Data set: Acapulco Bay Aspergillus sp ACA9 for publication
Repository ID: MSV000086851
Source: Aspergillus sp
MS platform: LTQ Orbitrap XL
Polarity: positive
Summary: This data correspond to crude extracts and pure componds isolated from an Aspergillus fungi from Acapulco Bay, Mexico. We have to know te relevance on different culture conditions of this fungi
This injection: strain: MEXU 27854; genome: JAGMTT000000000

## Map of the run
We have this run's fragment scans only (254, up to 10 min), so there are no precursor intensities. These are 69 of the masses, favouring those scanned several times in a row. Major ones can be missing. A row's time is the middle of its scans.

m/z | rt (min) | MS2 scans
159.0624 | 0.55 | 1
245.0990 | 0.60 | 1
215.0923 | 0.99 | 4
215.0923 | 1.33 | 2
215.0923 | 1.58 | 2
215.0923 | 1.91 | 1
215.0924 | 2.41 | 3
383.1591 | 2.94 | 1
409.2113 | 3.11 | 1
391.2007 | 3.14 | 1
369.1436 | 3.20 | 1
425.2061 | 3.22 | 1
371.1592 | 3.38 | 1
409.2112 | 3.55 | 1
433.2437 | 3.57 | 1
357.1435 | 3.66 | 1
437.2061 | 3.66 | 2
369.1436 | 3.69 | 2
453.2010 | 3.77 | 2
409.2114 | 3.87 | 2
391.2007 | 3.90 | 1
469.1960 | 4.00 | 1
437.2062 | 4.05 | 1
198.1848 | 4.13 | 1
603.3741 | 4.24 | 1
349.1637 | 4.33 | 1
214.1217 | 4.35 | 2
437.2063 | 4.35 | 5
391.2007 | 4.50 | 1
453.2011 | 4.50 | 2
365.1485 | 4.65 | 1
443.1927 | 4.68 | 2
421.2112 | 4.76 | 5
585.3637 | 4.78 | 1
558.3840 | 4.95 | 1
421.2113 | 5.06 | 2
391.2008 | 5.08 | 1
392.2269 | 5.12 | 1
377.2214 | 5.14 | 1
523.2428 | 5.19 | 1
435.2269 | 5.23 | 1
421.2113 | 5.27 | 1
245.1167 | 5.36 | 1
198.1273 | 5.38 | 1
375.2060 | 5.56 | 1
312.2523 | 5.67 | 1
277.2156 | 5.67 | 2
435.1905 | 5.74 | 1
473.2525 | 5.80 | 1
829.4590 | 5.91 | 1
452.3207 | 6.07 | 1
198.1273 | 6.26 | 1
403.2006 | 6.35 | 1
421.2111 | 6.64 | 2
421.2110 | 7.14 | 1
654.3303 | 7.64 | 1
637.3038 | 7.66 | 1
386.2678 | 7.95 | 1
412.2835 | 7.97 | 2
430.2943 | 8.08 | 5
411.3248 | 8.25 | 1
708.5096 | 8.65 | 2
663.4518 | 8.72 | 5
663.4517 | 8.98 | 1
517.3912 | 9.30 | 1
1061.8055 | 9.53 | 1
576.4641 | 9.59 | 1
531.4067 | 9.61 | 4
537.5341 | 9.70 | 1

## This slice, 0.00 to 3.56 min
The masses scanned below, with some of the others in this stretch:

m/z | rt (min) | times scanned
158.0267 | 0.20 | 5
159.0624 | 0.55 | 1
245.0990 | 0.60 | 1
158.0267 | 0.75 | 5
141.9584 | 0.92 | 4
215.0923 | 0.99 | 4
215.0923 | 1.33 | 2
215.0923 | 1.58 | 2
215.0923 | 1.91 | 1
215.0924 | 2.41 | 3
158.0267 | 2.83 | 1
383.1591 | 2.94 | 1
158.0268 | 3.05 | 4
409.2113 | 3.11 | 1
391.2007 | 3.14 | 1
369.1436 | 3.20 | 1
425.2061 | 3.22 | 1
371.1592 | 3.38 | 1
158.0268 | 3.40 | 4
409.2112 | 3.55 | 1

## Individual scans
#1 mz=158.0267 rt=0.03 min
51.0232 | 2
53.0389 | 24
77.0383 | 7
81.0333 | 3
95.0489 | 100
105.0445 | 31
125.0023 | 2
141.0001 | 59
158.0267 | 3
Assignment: [M+H]+, C6H7NO2S, N=S(=O)(O)c1ccccc1, Benzenesulfonamide [level 2] Isomers are not excluded.
Annotated peaks:
  m/z 158.0267 C6H8NO2S+ precursor
  m/z 141.0001 C6H5O2S+ loss of NH3
  m/z 95.0489 C6H7O+ loss of HNOS
  m/z 81.0333 C5H5O+ loss of CH3NOS
  m/z 77.0383 C6H5+ phenyl
  m/z 53.0389 C4H5+

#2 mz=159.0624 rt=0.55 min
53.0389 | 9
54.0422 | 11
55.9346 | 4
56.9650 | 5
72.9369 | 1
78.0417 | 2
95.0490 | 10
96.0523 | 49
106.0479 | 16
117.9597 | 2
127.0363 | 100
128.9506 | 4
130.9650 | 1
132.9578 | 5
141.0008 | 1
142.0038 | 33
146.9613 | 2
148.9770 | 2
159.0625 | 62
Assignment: Neutral losses: CH4O to 127.0363. No confident formula. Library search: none.

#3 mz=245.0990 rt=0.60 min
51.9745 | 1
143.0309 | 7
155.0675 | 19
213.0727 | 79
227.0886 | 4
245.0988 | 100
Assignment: Ion C9H18NaO6+, likely [M+Na]+ of C9H18O6; structure open.
Possible structures for C9H18O6 [M+Na]+ (probability):
  COC1OC(CO)C(O)C(OC)C1OC, p=0.15
  something else, p=0.85
Annotated peaks:
  m/z 245.0988 C9H18NaO6+ precursor
  m/z 227.0886 C9H16NaO5+ loss of H2O
  m/z 213.0727 C8H14NaO5+ loss of CH4O
  m/z 155.0675 C6H12NaO3+ loss of C3H6O3
  m/z 143.0309 C4H8NaO4+

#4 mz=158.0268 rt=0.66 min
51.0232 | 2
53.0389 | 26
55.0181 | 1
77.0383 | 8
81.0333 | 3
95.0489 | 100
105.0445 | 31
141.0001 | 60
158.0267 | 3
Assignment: Benzenesulfonamide, C6H7NO2S, [M+H]+, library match (level 2). SMILES N=S(=O)(O)c1ccccc1 Stereochemistry is not determined.
Annotated peaks:
  m/z 158.0267 C6H8NO2S+ precursor
  m/z 141.0001 C6H5O2S+ loss of NH3
  m/z 95.0489 C6H7O+ loss of HNOS
  m/z 81.0333 C5H5O+ loss of CH3NOS
  m/z 77.0383 C6H5+ phenyl
  m/z 55.0181 C3H3O+
  m/z 53.0389 C4H5+

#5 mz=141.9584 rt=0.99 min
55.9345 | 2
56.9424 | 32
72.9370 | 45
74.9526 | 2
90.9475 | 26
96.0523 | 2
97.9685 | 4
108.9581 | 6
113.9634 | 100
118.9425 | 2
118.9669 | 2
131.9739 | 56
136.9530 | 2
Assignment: Reads as inorganic or metal-containing ion.

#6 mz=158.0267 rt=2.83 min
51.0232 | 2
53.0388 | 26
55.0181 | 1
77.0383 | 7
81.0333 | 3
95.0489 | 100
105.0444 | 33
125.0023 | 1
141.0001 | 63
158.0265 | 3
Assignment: [M+H]+, C6H7NO2S, N=S(=O)(O)c1ccccc1, Benzenesulfonamide [level 2].
Annotated peaks:
  m/z 158.0265 C6H8NO2S+ precursor
  m/z 141.0001 C6H5O2S+ loss of NH3
  m/z 95.0489 C6H7O+ loss of HNOS
  m/z 81.0333 C5H5O+ loss of CH3NOS
  m/z 77.0383 C6H5+ phenyl
  m/z 55.0181 C3H3O+
  m/z 53.0388 C4H5+

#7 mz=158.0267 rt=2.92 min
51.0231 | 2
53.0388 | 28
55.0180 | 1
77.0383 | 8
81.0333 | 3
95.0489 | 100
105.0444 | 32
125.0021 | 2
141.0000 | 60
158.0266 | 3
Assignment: Neutral formula C6H7NO2S ([M+H]+); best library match Benzenesulfonamide, SMILES N=S(=O)(O)c1ccccc1. Regioisomers cannot be ruled out by MS2.
Annotated peaks:
  m/z 158.0266 C6H8NO2S+ precursor
  m/z 141.0000 C6H5O2S+ loss of NH3
  m/z 95.0489 C6H7O+ loss of HNOS
  m/z 81.0333 C5H5O+ loss of CH3NOS
  m/z 77.0383 C6H5+ phenyl
  m/z 55.0180 C3H3O+
  m/z 53.0388 C4H5+

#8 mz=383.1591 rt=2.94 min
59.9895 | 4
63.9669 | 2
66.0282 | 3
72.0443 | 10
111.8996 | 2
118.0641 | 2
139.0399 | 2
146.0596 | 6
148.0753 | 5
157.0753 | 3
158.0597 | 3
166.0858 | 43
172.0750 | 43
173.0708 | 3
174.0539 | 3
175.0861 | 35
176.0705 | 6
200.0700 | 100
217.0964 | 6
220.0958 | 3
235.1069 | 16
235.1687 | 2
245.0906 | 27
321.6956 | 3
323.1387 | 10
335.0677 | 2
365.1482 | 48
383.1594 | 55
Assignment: Ion C21H23N2O5+, likely [M+H]+ of C21H22N2O5; structure open.
Possible structures for C21H22N2O5 [M+H]+ (probability):
  COc1cc(NC(=O)Cn2c(C)cc3ccccc3c2=O)cc(OC)c1OC, p=0.38
  something else, p=0.62
Annotated peaks:
  m/z 383.1594 C21H23N2O5+ precursor
  m/z 365.1482 C21H21N2O4+ loss of H2O
  m/z 323.1387 C19H19N2O3+ loss of C2H4O2
  m/z 245.0906 C13H13N2O3+
  m/z 235.1069 C12H15N2O3+
  m/z 217.0964 C12H13N2O2+
  m/z 200.0700 C12H10NO2+
  m/z 176.0705 C10H10NO2+
  m/z 175.0861 C10H11N2O+
  m/z 172.0750 C11H10NO+
  m/z 166.0858 C9H12NO2+
  m/z 148.0753 C9H10NO+
  m/z 146.0596 C9H8NO+
  m/z 72.0443 C3H6NO+

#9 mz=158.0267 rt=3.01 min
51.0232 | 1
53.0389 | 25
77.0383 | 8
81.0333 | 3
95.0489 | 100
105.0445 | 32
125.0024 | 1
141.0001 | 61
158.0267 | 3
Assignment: Putatively Benzenesulfonamide (C6H7NO2S, [M+H]+): N=S(=O)(O)c1ccccc1 Regioisomers cannot be ruled out by MS2.
Annotated peaks:
  m/z 158.0267 C6H8NO2S+ precursor
  m/z 141.0001 C6H5O2S+ loss of NH3
  m/z 95.0489 C6H7O+ loss of HNOS
  m/z 81.0333 C5H5O+ loss of CH3NOS
  m/z 77.0383 C6H5+ phenyl
  m/z 53.0389 C4H5+

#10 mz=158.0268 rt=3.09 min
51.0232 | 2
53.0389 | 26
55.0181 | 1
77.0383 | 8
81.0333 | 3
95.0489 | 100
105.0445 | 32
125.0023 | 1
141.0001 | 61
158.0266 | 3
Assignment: Benzenesulfonamide, C6H7NO2S, [M+H]+, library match (level 2). SMILES O=S(=N)(O)c1ccccc1 No standard was run, so an isomer is possible.
Annotated peaks:
  m/z 158.0266 C6H8NO2S+ precursor
  m/z 141.0001 C6H5O2S+ loss of NH3
  m/z 95.0489 C6H7O+ loss of HNOS
  m/z 81.0333 C5H5O+ loss of CH3NOS
  m/z 77.0383 C6H5+ phenyl
  m/z 55.0181 C3H3O+
  m/z 53.0389 C4H5+

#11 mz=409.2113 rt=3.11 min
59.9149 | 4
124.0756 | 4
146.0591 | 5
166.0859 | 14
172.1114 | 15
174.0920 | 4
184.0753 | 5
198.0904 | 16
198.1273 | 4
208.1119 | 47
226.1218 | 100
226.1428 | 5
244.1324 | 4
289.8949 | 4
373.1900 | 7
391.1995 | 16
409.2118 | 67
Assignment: Ion C24H29N2O4+, likely [M+H]+ of C24H28N2O4; structure open.
Annotated peaks:
  m/z 409.2118 C24H29N2O4+ precursor
  m/z 391.1995 C24H27N2O3+ loss of H2O
  m/z 373.1900 C24H25N2O2+ loss of 2 H2O
  m/z 226.1428 C12H20NO3+
  m/z 226.1218 C15H16NO+
  m/z 208.1119 C15H14N+
  m/z 198.0904 C13H12NO+
  m/z 184.0753 C12H10NO+
  m/z 174.0920 C11H12NO+
  m/z 172.1114 C12H14N+
  m/z 166.0859 C9H12NO2+
  m/z 146.0591 C9H8NO+

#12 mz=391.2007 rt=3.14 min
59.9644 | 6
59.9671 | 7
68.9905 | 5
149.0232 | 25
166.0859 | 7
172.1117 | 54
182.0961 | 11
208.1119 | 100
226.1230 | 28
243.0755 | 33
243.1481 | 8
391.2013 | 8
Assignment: Comes out with scan 11, and the two masses fit one molecule, C24H28N2O4, as [M+H]+ there and [M+H-H2O]+ here. The ion is then C24H27N2O3+.
Annotated peaks:
  m/z 391.2013 C24H27N2O3+ precursor
  m/z 243.1481 C15H19N2O+
  m/z 243.0755 C13H11N2O3+
  m/z 226.1230 C15H16NO+
  m/z 208.1119 C15H14N+
  m/z 182.0961 C13H12N+
  m/z 172.1117 C12H14N+
  m/z 166.0859 C9H12NO2+
  m/z 149.0232 C8H5O3+

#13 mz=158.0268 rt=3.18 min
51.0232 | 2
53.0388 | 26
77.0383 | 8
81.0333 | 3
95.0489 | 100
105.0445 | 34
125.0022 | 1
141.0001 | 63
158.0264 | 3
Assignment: C6H7NO2S, seen as [M+H]+. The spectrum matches Benzenesulfonamide, OS(=N)(=O)c1ccccc1 (MSI level 2).
Annotated peaks:
  m/z 158.0264 C6H8NO2S+ precursor
  m/z 141.0001 C6H5O2S+ loss of NH3
  m/z 95.0489 C6H7O+ loss of HNOS
  m/z 81.0333 C5H5O+ loss of CH3NOS
  m/z 77.0383 C6H5+ phenyl
  m/z 53.0388 C4H5+

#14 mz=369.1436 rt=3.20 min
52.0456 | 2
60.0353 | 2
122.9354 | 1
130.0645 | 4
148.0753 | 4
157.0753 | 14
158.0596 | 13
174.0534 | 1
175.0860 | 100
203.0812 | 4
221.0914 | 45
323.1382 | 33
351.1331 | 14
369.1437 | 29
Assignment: Ion C20H21N2O5+, likely [M+H]+ of C20H20N2O5; structure open. Class: Carboxylic acids and derivatives.
Annotated peaks:
  m/z 369.1437 C20H21N2O5+ precursor
  m/z 351.1331 C20H19N2O4+ loss of H2O
  m/z 323.1382 C19H19N2O3+ loss of CH2O2
  m/z 221.0914 C11H13N2O3+
  m/z 175.0860 C10H11N2O+
  m/z 158.0596 C10H8NO+
  m/z 157.0753 C10H9N2+

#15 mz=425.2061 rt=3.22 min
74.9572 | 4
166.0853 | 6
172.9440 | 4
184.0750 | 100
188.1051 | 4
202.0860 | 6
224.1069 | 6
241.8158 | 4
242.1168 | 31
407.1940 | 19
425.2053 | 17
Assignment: Neutral losses: H2O to 407.1940. Ranked ion formulas (unconfirmed): C24H29N2O5+, score 0.79. Top candidate: [M+H]+ of C24H28N2O5. If C24H29N2O5+: peaks explained: 407.1940 C24H27N2O4+, 242.1168 C15H16NO2+, 224.1069 C15H14NO+, 202.0860 C12H12NO2+, 188.1051 C12H14NO+, 184.0750 C12H10NO+, 166.0853 C9H12NO2+. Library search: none.

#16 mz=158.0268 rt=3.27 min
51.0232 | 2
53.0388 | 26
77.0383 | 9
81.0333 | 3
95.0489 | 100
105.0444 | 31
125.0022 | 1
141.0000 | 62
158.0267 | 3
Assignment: Benzenesulfonamide, C6H7NO2S, [M+H]+, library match (level 2). SMILES N=S(=O)(O)c1ccccc1 Isomers are not excluded.
Annotated peaks:
  m/z 158.0267 C6H8NO2S+ precursor
  m/z 141.0000 C6H5O2S+ loss of NH3
  m/z 95.0489 C6H7O+ loss of HNOS
  m/z 81.0333 C5H5O+ loss of CH3NOS
  m/z 77.0383 C6H5+ phenyl
  m/z 53.0388 C4H5+

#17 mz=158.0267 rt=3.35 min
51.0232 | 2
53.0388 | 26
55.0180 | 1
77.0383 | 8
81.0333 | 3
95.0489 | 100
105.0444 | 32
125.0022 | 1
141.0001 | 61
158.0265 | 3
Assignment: [M+H]+, C6H7NO2S, N=S(=O)(O)c1ccccc1, Benzenesulfonamide [level 2].
Annotated peaks:
  m/z 158.0265 C6H8NO2S+ precursor
  m/z 141.0001 C6H5O2S+ loss of NH3
  m/z 95.0489 C6H7O+ loss of HNOS
  m/z 81.0333 C5H5O+ loss of CH3NOS
  m/z 77.0383 C6H5+ phenyl
  m/z 55.0180 C3H3O+
  m/z 53.0388 C4H5+

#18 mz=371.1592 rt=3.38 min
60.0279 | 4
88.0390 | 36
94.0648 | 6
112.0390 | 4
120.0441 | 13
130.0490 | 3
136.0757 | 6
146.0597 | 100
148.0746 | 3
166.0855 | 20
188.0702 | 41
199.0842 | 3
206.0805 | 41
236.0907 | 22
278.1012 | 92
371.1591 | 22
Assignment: Best ion formula, uncertain: C20H23N2O5+.
Annotated peaks:
  m/z 371.1591 C20H23N2O5+ precursor
  m/z 278.1012 C14H16NO5+ loss of C6H7N
  m/z 236.0907 C12H14NO4+
  m/z 206.0805 C11H12NO3+
  m/z 188.0702 C11H10NO2+
  m/z 166.0855 C9H12NO2+
  m/z 146.0597 C9H8NO+
  m/z 136.0757 C8H10NO+
  m/z 120.0441 C7H6NO+
  m/z 94.0648 C6H8N+
  m/z 88.0390 C3H6NO2+

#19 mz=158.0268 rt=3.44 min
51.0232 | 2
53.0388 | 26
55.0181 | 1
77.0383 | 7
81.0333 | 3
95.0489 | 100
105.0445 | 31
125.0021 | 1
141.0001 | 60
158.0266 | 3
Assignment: Neutral formula C6H7NO2S ([M+H]+); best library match Benzenesulfonamide, SMILES N=S(=O)(O)c1ccccc1. Stereochemistry is not determined.
Annotated peaks:
  m/z 158.0266 C6H8NO2S+ precursor
  m/z 141.0001 C6H5O2S+ loss of NH3
  m/z 95.0489 C6H7O+ loss of HNOS
  m/z 81.0333 C5H5O+ loss of CH3NOS
  m/z 77.0383 C6H5+ phenyl
  m/z 55.0181 C3H3O+
  m/z 53.0388 C4H5+

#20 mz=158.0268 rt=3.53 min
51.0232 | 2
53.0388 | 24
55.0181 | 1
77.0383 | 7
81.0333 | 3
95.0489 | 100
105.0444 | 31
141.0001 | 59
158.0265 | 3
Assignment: C6H7NO2S, seen as [M+H]+. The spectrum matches Benzenesulfonamide, N=S(=O)(O)c1ccccc1 (MSI level 2).
Annotated peaks:
  m/z 158.0265 C6H8NO2S+ precursor
  m/z 141.0001 C6H5O2S+ loss of NH3
  m/z 95.0489 C6H7O+ loss of HNOS
  m/z 81.0333 C5H5O+ loss of CH3NOS
  m/z 77.0383 C6H5+ phenyl
  m/z 55.0181 C3H3O+
  m/z 53.0388 C4H5+

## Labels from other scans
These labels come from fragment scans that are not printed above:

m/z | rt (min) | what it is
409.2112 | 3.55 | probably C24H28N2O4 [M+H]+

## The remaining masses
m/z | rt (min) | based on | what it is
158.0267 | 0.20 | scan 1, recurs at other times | putatively Benzenesulfonamide, C6H7NO2S [M+H]+ (perhaps background, or a peak's tail)
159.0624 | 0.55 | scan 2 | unassigned
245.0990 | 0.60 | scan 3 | probably C9H18O6 [M+Na]+
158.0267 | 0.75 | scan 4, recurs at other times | putatively Benzenesulfonamide, C6H7NO2S [M+H]+ (perhaps background, or a peak's tail)
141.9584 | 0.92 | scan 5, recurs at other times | probably an inorganic or metal-containing ion (perhaps background, or a peak's tail)
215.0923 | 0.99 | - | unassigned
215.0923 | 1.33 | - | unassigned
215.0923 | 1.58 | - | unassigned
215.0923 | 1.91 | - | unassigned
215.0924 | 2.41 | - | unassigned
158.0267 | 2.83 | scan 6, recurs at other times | putatively Benzenesulfonamide, C6H7NO2S [M+H]+ (perhaps background, or a peak's tail)
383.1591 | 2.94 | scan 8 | probably C21H22N2O5 [M+H]+
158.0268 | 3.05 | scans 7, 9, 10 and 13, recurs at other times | putatively Benzenesulfonamide, C6H7NO2S [M+H]+ (perhaps background, or a peak's tail)
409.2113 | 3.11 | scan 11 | probably C24H28N2O4 [M+H]+
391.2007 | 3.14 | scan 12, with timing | probably [M+H-H2O]+ of the molecule that gives 409.2113 (C24H28N2O4)
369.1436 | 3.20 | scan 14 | probably C20H20N2O5 [M+H]+
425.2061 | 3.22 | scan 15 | unassigned
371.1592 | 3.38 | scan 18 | tentatively C20H23N2O5+
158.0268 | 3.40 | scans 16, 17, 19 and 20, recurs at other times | putatively Benzenesulfonamide, C6H7NO2S [M+H]+ (perhaps background, or a peak's tail)

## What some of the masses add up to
- At 3.11 min, 2 masses probably come from one molecule, C24H28N2O4: 409.2113 [M+H]+ and 391.2007 [M+H-H2O]+.